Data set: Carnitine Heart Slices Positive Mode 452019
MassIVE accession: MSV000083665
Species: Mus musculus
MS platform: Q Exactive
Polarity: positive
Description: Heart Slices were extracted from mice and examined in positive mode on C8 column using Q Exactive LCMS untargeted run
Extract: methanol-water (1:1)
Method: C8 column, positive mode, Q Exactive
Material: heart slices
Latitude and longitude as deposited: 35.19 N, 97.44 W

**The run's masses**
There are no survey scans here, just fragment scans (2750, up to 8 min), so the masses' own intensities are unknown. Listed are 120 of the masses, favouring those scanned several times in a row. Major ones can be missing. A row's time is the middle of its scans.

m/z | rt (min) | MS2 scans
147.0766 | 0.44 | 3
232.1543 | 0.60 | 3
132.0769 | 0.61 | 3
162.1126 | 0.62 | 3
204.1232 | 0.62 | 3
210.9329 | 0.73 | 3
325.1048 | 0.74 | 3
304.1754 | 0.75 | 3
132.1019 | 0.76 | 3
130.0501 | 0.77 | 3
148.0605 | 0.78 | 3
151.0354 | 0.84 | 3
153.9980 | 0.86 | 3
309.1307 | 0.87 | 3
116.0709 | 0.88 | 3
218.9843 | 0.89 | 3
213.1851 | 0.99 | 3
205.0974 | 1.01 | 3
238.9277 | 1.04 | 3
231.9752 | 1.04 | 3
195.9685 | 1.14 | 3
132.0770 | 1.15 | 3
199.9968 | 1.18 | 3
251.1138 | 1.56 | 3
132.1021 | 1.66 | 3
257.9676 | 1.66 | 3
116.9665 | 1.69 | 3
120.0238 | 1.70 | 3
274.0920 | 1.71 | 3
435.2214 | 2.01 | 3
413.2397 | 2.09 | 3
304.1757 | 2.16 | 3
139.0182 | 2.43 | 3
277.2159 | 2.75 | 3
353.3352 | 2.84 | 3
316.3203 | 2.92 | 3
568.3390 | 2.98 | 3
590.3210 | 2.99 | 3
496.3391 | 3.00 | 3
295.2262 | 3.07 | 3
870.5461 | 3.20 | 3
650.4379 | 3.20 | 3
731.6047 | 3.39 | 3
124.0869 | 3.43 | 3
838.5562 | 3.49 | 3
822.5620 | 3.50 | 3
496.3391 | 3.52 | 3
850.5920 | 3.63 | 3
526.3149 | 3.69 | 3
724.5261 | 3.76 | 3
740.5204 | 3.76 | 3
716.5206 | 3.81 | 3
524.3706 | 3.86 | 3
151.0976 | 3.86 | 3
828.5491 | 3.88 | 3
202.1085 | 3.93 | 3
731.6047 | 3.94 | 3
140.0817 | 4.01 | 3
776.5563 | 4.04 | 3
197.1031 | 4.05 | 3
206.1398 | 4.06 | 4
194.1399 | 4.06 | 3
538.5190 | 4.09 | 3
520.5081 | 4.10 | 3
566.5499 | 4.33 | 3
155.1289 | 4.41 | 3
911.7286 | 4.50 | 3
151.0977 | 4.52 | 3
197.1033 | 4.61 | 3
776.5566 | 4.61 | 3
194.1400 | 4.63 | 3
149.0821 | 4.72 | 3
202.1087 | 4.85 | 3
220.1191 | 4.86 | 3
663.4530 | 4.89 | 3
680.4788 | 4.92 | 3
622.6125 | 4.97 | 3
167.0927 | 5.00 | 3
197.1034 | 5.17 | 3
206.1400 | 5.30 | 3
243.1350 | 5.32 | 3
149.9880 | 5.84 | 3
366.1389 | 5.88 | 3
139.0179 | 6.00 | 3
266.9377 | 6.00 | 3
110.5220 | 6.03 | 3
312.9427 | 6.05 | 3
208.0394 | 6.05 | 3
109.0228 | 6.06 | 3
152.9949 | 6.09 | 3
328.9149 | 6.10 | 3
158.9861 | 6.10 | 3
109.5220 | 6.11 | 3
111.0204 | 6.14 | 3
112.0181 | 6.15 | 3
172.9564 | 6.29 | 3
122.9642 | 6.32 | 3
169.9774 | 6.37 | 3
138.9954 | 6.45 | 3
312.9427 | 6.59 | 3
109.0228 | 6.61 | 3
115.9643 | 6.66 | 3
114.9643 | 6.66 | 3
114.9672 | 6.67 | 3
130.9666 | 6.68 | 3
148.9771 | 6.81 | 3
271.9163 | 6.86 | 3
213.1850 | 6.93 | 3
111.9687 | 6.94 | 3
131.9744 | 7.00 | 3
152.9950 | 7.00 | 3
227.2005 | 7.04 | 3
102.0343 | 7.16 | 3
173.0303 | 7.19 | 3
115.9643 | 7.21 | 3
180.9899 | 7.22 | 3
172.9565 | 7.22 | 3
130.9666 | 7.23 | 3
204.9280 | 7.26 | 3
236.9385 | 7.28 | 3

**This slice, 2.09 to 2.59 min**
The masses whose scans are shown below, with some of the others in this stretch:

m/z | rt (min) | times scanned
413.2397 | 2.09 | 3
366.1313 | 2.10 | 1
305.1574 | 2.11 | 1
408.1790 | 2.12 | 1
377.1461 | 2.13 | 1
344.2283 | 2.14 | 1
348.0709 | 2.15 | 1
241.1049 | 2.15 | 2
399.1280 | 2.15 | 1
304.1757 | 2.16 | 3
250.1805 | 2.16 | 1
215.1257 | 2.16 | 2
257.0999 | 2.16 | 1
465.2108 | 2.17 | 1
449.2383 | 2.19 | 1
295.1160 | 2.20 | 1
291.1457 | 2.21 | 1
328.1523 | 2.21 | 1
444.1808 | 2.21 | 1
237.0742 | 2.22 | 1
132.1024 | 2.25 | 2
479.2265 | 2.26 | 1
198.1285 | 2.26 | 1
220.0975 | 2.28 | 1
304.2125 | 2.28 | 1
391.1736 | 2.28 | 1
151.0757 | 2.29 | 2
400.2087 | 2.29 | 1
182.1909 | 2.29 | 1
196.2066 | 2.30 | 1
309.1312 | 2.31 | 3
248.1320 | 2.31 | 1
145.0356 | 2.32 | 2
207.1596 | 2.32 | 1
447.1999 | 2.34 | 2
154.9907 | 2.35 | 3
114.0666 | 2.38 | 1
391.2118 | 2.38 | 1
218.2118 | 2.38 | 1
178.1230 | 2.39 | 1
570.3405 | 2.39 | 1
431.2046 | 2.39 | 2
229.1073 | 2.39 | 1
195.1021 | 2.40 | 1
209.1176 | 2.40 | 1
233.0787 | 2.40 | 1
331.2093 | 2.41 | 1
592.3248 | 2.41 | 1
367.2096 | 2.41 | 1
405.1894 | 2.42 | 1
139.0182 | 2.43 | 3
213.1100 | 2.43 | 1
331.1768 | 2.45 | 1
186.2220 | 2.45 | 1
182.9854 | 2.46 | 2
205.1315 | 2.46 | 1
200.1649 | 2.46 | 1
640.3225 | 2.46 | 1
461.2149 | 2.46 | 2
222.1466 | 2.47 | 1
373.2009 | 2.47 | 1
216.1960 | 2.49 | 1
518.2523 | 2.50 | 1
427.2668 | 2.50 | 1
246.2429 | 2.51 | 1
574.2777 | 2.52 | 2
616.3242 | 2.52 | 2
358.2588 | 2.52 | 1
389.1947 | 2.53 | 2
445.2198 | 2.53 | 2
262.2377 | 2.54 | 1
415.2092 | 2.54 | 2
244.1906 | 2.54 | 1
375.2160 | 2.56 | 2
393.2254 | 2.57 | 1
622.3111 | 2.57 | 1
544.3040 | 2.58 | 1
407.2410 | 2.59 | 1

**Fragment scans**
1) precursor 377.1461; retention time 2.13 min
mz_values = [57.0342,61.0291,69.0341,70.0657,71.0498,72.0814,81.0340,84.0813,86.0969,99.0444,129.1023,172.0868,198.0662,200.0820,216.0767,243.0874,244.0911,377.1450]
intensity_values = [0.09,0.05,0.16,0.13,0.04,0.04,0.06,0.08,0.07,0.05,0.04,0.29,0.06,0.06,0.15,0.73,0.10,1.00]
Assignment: Formula C17H20N4O6, ion [M+H]+. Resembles Riboflavin (c1(=O)nc2n(CC(O)C(O)C(O)CO)c3cc(C)c(C)cc3nc-2c(=O)[nH]1) but not peak for peak; possibly an isomer. Belongs to Pteridines and derivatives.
Assigned peaks: 57.0342 C3H5O+; 61.0291 C2H5O2+; 69.0341 C4H5O+; 71.0498 C4H7O+; 81.0340 C5H5O+; 99.0444 C5H7O2+; 172.0868 C10H10N3+; 198.0662 C11H8N3O+; 200.0820 C11H10N3O+; 216.0767 C11H10N3O2+; 377.1450 precursor

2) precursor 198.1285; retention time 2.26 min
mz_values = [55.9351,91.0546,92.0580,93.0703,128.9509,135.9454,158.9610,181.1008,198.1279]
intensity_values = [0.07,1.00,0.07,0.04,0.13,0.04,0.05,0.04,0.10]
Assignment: Ion formula C14H16N+; adduct and structure open. Class: Benzene and substituted derivatives.
Assigned peaks: 91.0546 C7H7+; 93.0703 C7H9+; 181.1008 C14H13+ loss of NH3; 198.1279 precursor

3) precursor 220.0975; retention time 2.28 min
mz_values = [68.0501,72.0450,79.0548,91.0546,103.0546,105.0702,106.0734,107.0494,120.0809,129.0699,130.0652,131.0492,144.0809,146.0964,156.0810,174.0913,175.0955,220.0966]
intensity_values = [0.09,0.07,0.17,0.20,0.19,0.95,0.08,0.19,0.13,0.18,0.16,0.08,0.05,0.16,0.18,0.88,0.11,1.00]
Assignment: Ion formula C12H14NO3+; adduct and structure open. Class: Carboxylic acids and derivatives.
Assigned peaks: 68.0501 C4H6N+; 72.0450 C3H6NO+; 79.0548 C6H7+; 91.0546 C7H7+; 103.0546 C8H7+; 105.0702 C8H9+; 107.0494 C7H7O+; 120.0809 C8H10N+; 129.0699 C10H9+ loss of C2H5NO3; 130.0652 C9H8N+ loss of C3H6O3; 131.0492 C9H7O+ loss of C3H7NO2; 144.0809 C10H10N+ loss of C2H4O3; 146.0964 C10H12N+ loss of C2H2O3; 156.0810 C11H10N+ loss of CH2O2 + H2O; 174.0913 C11H12NO+ loss of CH2O2; 220.0966 precursor

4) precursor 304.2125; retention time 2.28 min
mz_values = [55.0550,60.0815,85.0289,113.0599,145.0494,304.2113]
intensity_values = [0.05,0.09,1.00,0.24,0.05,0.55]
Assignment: acylcarnitine; CAR 8:0;O; C15H29NO5; [M+H]+.
Assigned peaks: 55.0550 C4H7+; 60.0815 C3H10N+; 85.0289 C4H5O2+; 113.0599 C6H9O2+; 145.0494 C6H9O4+; 304.2113 precursor

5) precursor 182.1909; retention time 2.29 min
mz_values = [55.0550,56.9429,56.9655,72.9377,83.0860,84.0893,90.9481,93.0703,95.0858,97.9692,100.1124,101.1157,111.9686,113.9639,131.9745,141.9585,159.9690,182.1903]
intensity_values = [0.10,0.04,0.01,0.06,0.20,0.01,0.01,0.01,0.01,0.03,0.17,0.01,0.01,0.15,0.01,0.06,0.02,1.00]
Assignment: Ion formula C12H24N+; adduct and structure open. Class: Organonitrogen compounds.
Assigned peaks: 55.0550 C4H7+; 83.0860 C6H11+ loss of C6H13N; 93.0703 C7H9+; 95.0858 C7H11+ loss of C5H13N; 100.1124 C6H14N+ loss of C6H10; 182.1903 precursor

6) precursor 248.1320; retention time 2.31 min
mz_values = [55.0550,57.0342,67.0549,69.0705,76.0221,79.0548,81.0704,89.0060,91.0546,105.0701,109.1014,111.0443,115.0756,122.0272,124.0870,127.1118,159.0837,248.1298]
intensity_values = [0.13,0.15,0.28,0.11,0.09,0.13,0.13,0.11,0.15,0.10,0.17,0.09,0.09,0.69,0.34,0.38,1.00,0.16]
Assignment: Likely formula C11H21NO3S ([M+H]+, ion C11H22NO3S+). Class: Carboxylic acids and derivatives.
Assigned peaks: 55.0550 C4H7+; 57.0342 C3H5O+; 67.0549 C5H7+; 69.0705 C5H9+; 76.0221 C2H6NS+; 79.0548 C6H7+; 81.0704 C6H9+; 89.0060 C3H5OS+; 91.0546 C7H7+; 105.0701 C8H9+; 109.1014 C8H13+; 111.0443 C6H7O2+; 115.0756 C6H11O2+; 122.0272 C3H8NO2S+; 127.1118 C8H15O+; 159.0837 C8H15OS+ loss of C3H7NO2; 248.1298 precursor
Candidates for C11H21NO3S [M+H]+, with the chance of each: CCCCCC(=O)CCSCC(N)C(=O)O (in silico) (0.16); something else (0.84)

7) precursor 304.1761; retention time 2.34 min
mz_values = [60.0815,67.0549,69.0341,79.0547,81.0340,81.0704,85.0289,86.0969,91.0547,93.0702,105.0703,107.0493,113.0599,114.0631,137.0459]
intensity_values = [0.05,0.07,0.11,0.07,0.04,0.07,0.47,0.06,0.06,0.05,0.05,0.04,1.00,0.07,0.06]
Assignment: acylcarnitine; CAR 7:1;O2; C14H25NO6; [M+H]+. The places of the oxygens and of any double bond are not determined.
Assigned peaks: 60.0815 C3H10N+; 67.0549 C5H7+; 69.0341 C4H5O+; 79.0547 C6H7+; 81.0340 C5H5O+; 81.0704 C6H9+; 85.0289 C4H5O2+; 86.0969 C5H12N+; 91.0547 C7H7+; 93.0702 C7H9+; 105.0703 C8H9+; 107.0493 C7H7O+; 113.0599 C6H9O2+

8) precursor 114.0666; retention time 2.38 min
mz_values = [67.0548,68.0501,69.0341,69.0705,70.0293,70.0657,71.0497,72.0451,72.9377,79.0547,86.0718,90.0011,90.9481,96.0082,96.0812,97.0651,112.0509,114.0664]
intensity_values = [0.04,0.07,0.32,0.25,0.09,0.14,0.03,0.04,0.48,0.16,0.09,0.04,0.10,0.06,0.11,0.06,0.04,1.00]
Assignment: Ion formula C4H8N3O+; adduct and structure open. A better scan would help confirm this.

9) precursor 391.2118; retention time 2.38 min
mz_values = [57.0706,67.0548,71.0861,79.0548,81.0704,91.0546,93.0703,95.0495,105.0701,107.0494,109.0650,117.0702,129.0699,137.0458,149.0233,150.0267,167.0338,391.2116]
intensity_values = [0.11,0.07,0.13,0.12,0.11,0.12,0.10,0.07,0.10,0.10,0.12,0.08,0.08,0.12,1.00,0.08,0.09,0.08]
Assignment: Ion formula C22H31O6+; adduct and structure open. A better scan would help confirm this.
Assigned peaks: 57.0706 C4H9+; 67.0548 C5H7+; 71.0861 C5H11+; 79.0548 C6H7+; 81.0704 C6H9+; 91.0546 C7H7+; 93.0703 C7H9+; 95.0495 C6H7O+; 105.0701 C8H9+; 107.0494 C7H7O+; 109.0650 C7H9O+; 117.0702 C9H9+; 129.0699 C10H9+; 137.0458 C4H9O5+; 149.0233 C8H5O3+; 167.0338 C8H7O4+; 391.2116 precursor

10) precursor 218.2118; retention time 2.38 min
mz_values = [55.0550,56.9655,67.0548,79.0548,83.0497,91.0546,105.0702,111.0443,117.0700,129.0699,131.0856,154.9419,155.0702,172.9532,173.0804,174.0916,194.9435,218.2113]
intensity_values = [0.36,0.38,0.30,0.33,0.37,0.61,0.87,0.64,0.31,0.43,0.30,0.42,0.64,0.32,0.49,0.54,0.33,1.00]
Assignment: Ion formula C12H28NO2+; adduct and structure open. A better scan would help confirm this.

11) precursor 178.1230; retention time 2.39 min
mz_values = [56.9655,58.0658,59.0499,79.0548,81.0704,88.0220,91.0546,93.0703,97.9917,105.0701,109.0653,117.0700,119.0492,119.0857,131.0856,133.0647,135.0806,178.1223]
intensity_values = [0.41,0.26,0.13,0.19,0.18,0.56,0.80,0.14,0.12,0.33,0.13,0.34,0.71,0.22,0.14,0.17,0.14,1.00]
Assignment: Tentative composition C11H16NO+.
Assigned peaks: 58.0658 C3H8N+; 59.0499 C3H7O+; 79.0548 C6H7+ loss of C5H9NO; 81.0704 C6H9+ loss of C5H7NO; 91.0546 C7H7+ loss of C4H9NO; 93.0703 C7H9+ loss of C4H7NO; 105.0701 C8H9+ loss of C3H7NO; 109.0653 C7H9O+ loss of C4H7N; 117.0700 C9H9+ loss of C2H7NO; 119.0492 C8H7O+ loss of C3H9N; 119.0857 C9H11+ loss of C2H5NO; 131.0856 C10H11+ loss of CH5NO; 133.0647 C9H9O+ loss of C2H7N; 135.0806 C9H11O+ loss of C2H5N; 178.1223 precursor
Candidates for C11H15NO [M+H]+, with the chance of each: Phenmetrazine, CC1NCCOC1c1ccccc1 (0.11); CC1CCC12NCCc1occc12 (0.04); something else (0.85)

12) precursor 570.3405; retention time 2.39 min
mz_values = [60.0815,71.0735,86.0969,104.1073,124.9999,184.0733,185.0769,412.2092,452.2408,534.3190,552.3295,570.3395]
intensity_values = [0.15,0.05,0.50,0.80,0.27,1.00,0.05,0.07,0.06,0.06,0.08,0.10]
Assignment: A weak lead: LPC 18:1;O3, C26H52NO10P, [M+H]+. A better scan would help confirm this.
Assigned peaks: 60.0815 C3H10N+; 86.0969 C5H12N+; 104.1073 C5H14NO+; 124.9999 C2H6O4P+; 184.0733 C5H15NO4P+; 412.2092 C17H35NO8P+; 452.2408 C20H39NO8P+; 534.3190 C26H49NO8P+ loss of 2 H2O; 552.3295 C26H51NO9P+ loss of H2O; 570.3395 precursor

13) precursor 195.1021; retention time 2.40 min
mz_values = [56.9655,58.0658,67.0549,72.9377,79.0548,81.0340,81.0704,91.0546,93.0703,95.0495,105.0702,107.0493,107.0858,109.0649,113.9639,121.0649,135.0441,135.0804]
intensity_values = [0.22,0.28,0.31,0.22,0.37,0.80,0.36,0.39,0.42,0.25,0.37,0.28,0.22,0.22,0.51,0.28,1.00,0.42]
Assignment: Likely formula C11H14O3 ([M+H]+, ion C11H15O3+).
Assigned peaks: 67.0549 C5H7+; 79.0548 C6H7+; 81.0340 C5H5O+; 81.0704 C6H9+; 91.0546 C7H7+; 93.0703 C7H9+; 95.0495 C6H7O+; 105.0702 C8H9+ loss of C3H6O3; 107.0493 C7H7O+ loss of C4H8O2; 107.0858 C8H11+ loss of C3H4O3; 109.0649 C7H9O+ loss of C4H6O2; 121.0649 C8H9O+ loss of C3H6O2; 135.0441 C8H7O2+ loss of C3H8O; 135.0804 C9H11O+ loss of C2H4O2

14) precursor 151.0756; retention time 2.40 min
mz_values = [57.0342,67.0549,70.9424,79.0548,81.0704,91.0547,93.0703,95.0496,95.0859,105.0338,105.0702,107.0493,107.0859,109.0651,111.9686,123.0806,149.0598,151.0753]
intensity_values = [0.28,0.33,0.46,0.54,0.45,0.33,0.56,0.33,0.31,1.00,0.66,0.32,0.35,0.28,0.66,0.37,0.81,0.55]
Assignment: Likely formula C9H10O2 ([M+H]+, ion C9H11O2+).
Assigned peaks: 57.0342 C3H5O+ loss of C6H6O; 67.0549 C5H7+ loss of C4H4O2; 79.0548 C6H7+ loss of C3H4O2; 81.0704 C6H9+ loss of C3H2O2; 91.0547 C7H7+ loss of C2H4O2; 93.0703 C7H9+ loss of C2H2O2; 95.0496 C6H7O+ loss of C3H4O; 95.0859 C7H11+ loss of C2O2; 105.0338 C7H5O+ loss of C2H6O; 105.0702 C8H9+ loss of CH2O2; 107.0493 C7H7O+ loss of C2H4O; 107.0859 C8H11+ loss of CO2; 109.0651 C7H9O+ loss of C2H2O; 123.0806 C8H11O+ loss of CO; 151.0753 precursor
Candidates for C9H10O2 [M+H]+, with the chance of each: Hydrocinnamic acid, O=C(O)CCc1ccccc1 (0.06); nona-2,4,6-trienedial, O=CC=CC=CC=CCC=O (0.05); 2-hydroxy-1-phenyl-1-propanone, CC(O)C(=O)c1ccccc1 (0.04); something else (0.85)

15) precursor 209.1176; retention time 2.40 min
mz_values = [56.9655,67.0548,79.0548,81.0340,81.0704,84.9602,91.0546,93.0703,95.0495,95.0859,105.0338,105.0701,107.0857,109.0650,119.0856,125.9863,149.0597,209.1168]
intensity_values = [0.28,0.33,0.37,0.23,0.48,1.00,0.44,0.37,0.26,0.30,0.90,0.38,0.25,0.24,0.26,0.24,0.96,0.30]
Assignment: Tentative composition C12H17O3+.
Assigned peaks: 67.0548 C5H7+; 79.0548 C6H7+; 81.0340 C5H5O+; 81.0704 C6H9+; 91.0546 C7H7+; 93.0703 C7H9+; 95.0495 C6H7O+; 95.0859 C7H11+; 105.0338 C7H5O+; 105.0701 C8H9+; 107.0857 C8H11+; 109.0650 C7H9O+; 119.0856 C9H11+ loss of C3H6O3; 149.0597 C9H9O2+ loss of C3H8O; 209.1168 precursor

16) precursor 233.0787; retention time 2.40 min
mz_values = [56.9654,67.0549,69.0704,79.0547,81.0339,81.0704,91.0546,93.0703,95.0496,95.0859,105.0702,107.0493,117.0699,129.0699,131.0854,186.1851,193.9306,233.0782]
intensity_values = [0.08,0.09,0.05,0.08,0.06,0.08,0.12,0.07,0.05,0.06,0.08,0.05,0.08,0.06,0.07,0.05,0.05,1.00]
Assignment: Tentative composition C11H14NaO4+. A better scan would help confirm this.
Assigned peaks: 67.0549 C5H7+; 69.0704 C5H9+; 79.0547 C6H7+; 81.0339 C5H5O+; 81.0704 C6H9+; 91.0546 C7H7+; 93.0703 C7H9+; 95.0496 C6H7O+; 95.0859 C7H11+; 105.0702 C8H9+; 107.0493 C7H7O+; 117.0699 C9H9+; 129.0699 C10H9+; 131.0854 C10H11+; 233.0782 precursor
Candidates for C11H14O4 [M+Na]+, with the chance of each: Dimethyl carbate, COC(=O)C1C2C=CC(C2)C1C(=O)OC (0.18); something else (0.82)

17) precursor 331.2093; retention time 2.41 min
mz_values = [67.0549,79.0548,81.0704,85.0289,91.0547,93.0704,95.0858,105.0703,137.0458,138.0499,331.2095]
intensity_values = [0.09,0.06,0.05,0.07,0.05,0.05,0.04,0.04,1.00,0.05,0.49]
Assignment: [M+Na]+ of C15H32O6; a weak lead is PPG (5), CC(O)COC(C)COC(C)COC(C)COC(C)CO or something close to it. Another ion of the same compound would help confirm this.
Assigned peaks: 67.0549 C5H7+; 79.0548 C6H7+; 81.0704 C6H9+; 85.0289 C4H5O2+; 91.0547 C7H7+; 93.0704 C7H9+; 95.0858 C7H11+; 105.0703 C8H9+; 137.0458 C4H9O5+; 331.2095 precursor

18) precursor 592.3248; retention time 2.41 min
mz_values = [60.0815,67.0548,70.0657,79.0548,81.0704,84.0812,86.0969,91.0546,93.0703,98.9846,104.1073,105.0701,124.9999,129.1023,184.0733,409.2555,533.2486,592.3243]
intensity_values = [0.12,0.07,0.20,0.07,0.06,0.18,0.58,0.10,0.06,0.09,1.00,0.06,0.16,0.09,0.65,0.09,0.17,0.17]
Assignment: [M+H]+ of C28H50NO10P; a weak lead is 2-(prostaglandin H2)-glycero-3-phosphocholine, CCCCCC(O)C=CC1C2CC(OO2)C1CC=CCCCC(=O)OC(CO)COP(=O)([O-])OCC[N+](C)(C)C or something close to it. Class: Fatty Acyls.
Assigned peaks: 60.0815 C3H10N+; 67.0548 C5H7+; 70.0657 C4H8N+; 79.0548 C6H7+; 81.0704 C6H9+; 84.0812 C5H10N+; 86.0969 C5H12N+; 91.0546 C7H7+; 93.0703 C7H9+; 98.9846 H4O4P+; 104.1073 C5H14NO+; 105.0701 C8H9+; 124.9999 C2H6O4P+; 184.0733 C5H15NO4P+; 592.3243 precursor
Candidates for C28H50NO10P [M+H]+, with the chance of each: 2-(prostaglandin H2)-glycero-3-phosphocholine, CCCCCC(O)C=CC1C2CC(OO2)C1CC=CCCCC(=O)OC(CO)COP(=O)([O-])OCC[N+](C)(C)C (0.16); 2-(prostaglandin E2)-glycero-3-phosphocholine, CCCCCC(O)C=CC1C(O)CC(=O)C1CC=CCCCC(=O)OC(CO)COP(=O)([O-])OCC[N+](C)(C)C (0.12); something else (0.72)

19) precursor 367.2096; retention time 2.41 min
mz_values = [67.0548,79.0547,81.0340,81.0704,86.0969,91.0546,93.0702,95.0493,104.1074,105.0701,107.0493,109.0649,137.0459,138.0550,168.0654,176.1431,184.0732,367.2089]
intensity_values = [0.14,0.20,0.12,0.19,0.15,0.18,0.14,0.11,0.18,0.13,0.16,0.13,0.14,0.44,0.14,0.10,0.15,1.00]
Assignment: By mass alone: 105.0701 C8H9+, 104.1074 C5H14NO+, 93.0702 C7H9+, 91.0546 C7H7+, 86.0969 C5H12N+, 81.0704 C6H9+, 81.0340 C5H5O+, 79.0547 C6H7+, 67.0548 C5H7+. Commonly read as 104.1074 (choline), 91.0546 (benzyl or tropylium), though other structures fit.

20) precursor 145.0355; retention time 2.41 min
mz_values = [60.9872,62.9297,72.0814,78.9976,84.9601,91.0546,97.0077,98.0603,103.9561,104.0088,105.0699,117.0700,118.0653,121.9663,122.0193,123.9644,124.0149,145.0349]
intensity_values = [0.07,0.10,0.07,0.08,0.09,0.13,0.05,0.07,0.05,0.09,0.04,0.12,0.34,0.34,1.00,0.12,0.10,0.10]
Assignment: No annotation.

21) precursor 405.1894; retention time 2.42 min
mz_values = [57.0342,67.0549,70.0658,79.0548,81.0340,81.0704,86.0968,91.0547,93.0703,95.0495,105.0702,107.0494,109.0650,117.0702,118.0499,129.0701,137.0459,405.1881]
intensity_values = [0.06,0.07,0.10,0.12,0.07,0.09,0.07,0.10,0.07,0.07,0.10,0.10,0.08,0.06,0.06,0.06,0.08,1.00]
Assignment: By mass alone: 129.0701 C10H9+, 118.0499 C4H8NO3+, 117.0702 C9H9+, 109.0650 C7H9O+, 107.0494 C7H7O+, 105.0702 C8H9+, 95.0495 C6H7O+, 93.0703 C7H9+, 91.0547 C7H7+, 86.0968 C5H12N+, 81.0704 C6H9+, 81.0340 C5H5O+, 79.0548 C6H7+, 70.0658 C4H8N+, 67.0549 C5H7+, 57.0342 C3H5O+. Commonly read as 91.0547 (benzyl or tropylium), 70.0658 (proline immonium), though other structures fit.

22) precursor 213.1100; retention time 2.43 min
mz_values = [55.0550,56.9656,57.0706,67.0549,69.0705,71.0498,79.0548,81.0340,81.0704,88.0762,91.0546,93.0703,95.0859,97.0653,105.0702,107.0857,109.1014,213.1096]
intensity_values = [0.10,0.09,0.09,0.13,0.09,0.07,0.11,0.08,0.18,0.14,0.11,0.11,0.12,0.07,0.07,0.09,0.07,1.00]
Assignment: By mass alone: 88.0762 C4H10NO+, 71.0498 C4H7O+, 69.0705 C5H9+, 57.0706 C4H9+, 55.0550 C4H7+.

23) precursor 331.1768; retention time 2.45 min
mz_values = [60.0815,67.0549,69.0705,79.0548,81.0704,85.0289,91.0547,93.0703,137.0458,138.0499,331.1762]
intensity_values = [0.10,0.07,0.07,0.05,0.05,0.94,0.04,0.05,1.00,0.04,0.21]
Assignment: By mass alone: 85.0289 C4H5O2+, 79.0548 C6H7+, 69.0705 C5H9+, 67.0549 C5H7+, 60.0815 C3H10N+. Commonly read as 85.0289 (the acylcarnitine marker), though other structures fit. Tentative formulas, best first: C17H23N4O3+, score 0.13.

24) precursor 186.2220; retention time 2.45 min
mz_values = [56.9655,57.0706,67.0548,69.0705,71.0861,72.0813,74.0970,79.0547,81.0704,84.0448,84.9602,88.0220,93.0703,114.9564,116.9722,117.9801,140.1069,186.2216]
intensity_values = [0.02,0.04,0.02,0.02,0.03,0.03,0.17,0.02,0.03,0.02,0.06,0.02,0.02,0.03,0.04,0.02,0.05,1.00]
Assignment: Tentative composition C12H28N+.

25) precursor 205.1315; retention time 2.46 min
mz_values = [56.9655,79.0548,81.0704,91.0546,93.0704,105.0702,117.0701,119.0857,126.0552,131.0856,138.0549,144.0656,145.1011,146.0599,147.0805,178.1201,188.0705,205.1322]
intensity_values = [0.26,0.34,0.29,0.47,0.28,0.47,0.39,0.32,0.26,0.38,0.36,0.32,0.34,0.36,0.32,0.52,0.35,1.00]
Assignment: Tentative composition C10H18N2NaO+. A better scan would help confirm this.
Assigned peaks: 79.0548 C6H7+; 81.0704 C6H9+; 91.0546 C7H7+; 93.0704 C7H9+; 105.0702 C8H9+; 117.0701 C9H9+; 119.0857 C9H11+; 131.0856 C10H11+; 178.1201 C9H17NNaO+ loss of HCN; 205.1322 precursor

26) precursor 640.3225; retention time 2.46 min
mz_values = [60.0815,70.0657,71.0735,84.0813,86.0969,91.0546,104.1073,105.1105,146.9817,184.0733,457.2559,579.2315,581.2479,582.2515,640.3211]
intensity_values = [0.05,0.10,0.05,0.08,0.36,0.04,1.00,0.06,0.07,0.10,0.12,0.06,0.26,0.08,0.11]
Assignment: Tentative composition C30H52NNaO10P+. Class: Glycerophospholipids. Another ion of the same compound would help confirm this.
Assigned peaks: 60.0815 C3H10N+; 70.0657 C4H8N+; 84.0813 C5H10N+; 86.0969 C5H12N+; 91.0546 C7H7+; 104.1073 C5H14NO+; 146.9817 C2H5NaO4P+; 581.2479 C27H43NaO10P+ loss of C3H9N; 640.3211 precursor

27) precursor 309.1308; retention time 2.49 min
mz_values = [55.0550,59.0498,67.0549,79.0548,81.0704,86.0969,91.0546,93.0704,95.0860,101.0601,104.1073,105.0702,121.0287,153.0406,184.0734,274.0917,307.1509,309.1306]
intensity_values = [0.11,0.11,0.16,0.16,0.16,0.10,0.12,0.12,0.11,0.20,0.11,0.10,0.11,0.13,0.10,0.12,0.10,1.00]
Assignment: By mass alone: 105.0702 C8H9+, 104.1073 C5H14NO+, 101.0601 C5H9O2+, 95.0860 C7H11+, 93.0704 C7H9+, 91.0546 C7H7+, 86.0969 C5H12N+, 81.0704 C6H9+, 79.0548 C6H7+, 67.0549 C5H7+, 59.0498 C3H7O+, 55.0550 C4H7+. Commonly read as 104.1073 (choline), 91.0546 (benzyl or tropylium), though other structures fit.

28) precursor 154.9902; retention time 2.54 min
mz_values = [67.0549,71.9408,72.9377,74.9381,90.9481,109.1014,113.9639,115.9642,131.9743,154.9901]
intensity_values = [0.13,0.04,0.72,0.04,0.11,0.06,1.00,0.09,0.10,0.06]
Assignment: Reads as iron adduct ion (FeC4H7N2O+).

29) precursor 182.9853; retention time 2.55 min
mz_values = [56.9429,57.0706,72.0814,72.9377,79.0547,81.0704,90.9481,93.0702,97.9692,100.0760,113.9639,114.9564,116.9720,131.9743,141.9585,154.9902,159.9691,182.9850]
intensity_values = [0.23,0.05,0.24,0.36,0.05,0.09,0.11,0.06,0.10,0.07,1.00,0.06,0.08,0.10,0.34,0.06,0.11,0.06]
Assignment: Reads as inorganic or metal-containing ion.

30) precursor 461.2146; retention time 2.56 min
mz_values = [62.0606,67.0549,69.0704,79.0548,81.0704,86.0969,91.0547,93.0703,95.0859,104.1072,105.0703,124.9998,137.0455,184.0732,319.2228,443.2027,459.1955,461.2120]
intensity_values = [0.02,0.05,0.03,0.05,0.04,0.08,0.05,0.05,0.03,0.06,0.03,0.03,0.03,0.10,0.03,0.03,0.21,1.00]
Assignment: By mass alone: 105.0703 C8H9+, 104.1072 C5H14NO+, 95.0859 C7H11+, 93.0703 C7H9+, 91.0547 C7H7+, 86.0969 C5H12N+, 81.0704 C6H9+, 79.0548 C6H7+, 69.0704 C5H9+, 67.0549 C5H7+, 62.0606 C2H8NO+. Commonly read as 104.1072 (choline), 91.0547 (benzyl or tropylium), though other structures fit.

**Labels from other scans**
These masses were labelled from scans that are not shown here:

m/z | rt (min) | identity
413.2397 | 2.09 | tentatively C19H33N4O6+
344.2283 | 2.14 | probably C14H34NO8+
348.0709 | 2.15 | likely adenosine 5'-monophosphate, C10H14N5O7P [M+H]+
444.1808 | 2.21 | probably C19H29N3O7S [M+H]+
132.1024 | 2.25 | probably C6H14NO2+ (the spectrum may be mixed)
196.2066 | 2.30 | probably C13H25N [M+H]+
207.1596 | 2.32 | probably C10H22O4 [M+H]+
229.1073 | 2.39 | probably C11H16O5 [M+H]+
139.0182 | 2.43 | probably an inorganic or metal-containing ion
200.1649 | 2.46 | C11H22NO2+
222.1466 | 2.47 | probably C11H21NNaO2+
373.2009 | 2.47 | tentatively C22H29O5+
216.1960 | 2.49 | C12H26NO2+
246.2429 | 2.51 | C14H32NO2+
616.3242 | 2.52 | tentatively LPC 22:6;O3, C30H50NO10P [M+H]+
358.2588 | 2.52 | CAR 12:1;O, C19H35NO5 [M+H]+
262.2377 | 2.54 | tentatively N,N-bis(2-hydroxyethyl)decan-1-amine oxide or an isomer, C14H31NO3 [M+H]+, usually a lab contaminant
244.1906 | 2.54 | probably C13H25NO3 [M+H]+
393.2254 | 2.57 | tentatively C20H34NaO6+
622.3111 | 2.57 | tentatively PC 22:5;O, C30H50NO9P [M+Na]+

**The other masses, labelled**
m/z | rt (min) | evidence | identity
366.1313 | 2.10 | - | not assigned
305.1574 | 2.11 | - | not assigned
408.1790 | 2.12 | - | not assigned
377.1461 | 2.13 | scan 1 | tentatively Riboflavin or an isomer, C17H20N4O6 [M+H]+
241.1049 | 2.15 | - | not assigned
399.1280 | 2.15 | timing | probably [M+Na]+ of the molecule that gives 377.1461 (tentatively Riboflavin or an isomer)
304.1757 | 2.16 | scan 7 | CAR 7:1;O2, C14H25NO6 [M+H]+
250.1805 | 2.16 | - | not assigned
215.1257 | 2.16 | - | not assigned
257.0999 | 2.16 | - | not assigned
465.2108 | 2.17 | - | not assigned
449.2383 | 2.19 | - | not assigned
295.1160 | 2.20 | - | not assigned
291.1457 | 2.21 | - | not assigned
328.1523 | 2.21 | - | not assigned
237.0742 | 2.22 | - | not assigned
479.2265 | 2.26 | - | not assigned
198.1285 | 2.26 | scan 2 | C14H16N+
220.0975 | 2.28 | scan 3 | C12H14NO3+
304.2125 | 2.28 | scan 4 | CAR 8:0;O, C15H29NO5 [M+H]+
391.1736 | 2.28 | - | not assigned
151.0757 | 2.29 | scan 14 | probably C9H10O2 [M+H]+
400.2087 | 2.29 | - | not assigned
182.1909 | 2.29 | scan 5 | C12H24N+
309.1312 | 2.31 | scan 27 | not assigned
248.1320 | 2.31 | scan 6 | probably C11H21NO3S [M+H]+
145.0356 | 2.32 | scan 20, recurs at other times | not assigned (perhaps background, or a peak's tail)
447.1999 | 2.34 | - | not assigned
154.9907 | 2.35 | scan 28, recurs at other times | probably an iron adduct ion (perhaps background, or a peak's tail)
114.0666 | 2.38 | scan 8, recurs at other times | probably C4H8N3O+ (perhaps background, or a peak's tail)
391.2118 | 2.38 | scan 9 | probably C22H31O6+
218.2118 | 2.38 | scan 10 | probably C12H28NO2+
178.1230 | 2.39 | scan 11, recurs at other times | tentatively C11H16NO+ (perhaps background, or a peak's tail)
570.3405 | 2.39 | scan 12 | tentatively LPC 18:1;O3, C26H52NO10P [M+H]+
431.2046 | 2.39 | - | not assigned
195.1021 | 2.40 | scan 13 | probably C11H14O3 [M+H]+
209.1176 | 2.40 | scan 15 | tentatively C12H17O3+
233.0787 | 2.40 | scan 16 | tentatively C11H14NaO4+
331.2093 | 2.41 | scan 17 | tentatively PPG (5) or an isomer, C15H32O6 [M+Na]+, usually a lab contaminant
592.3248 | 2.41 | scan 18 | tentatively 2-(prostaglandin H2)-glycero-3-phosphocholine or an isomer, C28H50NO10P [M+H]+
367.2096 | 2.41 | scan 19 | not assigned
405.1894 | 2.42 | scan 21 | not assigned
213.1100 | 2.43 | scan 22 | not assigned
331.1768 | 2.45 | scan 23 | not assigned
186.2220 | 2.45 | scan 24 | tentatively C12H28N+
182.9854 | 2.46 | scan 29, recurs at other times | probably an inorganic or metal-containing ion (perhaps background, or a peak's tail)
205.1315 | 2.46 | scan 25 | tentatively C10H18N2NaO+
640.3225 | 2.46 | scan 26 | tentatively C30H52NNaO10P+
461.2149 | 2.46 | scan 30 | not assigned
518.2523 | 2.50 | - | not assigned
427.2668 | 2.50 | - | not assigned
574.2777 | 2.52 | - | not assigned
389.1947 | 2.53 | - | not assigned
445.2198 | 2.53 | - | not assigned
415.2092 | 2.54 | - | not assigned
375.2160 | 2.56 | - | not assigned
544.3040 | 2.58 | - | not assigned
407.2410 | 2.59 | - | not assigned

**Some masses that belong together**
- At 2.13 min, 2 masses probably come from one molecule, tentatively Riboflavin or an isomer (C17H20N4O6): 377.1461 [M+H]+ and 399.1280 [M+Na]+.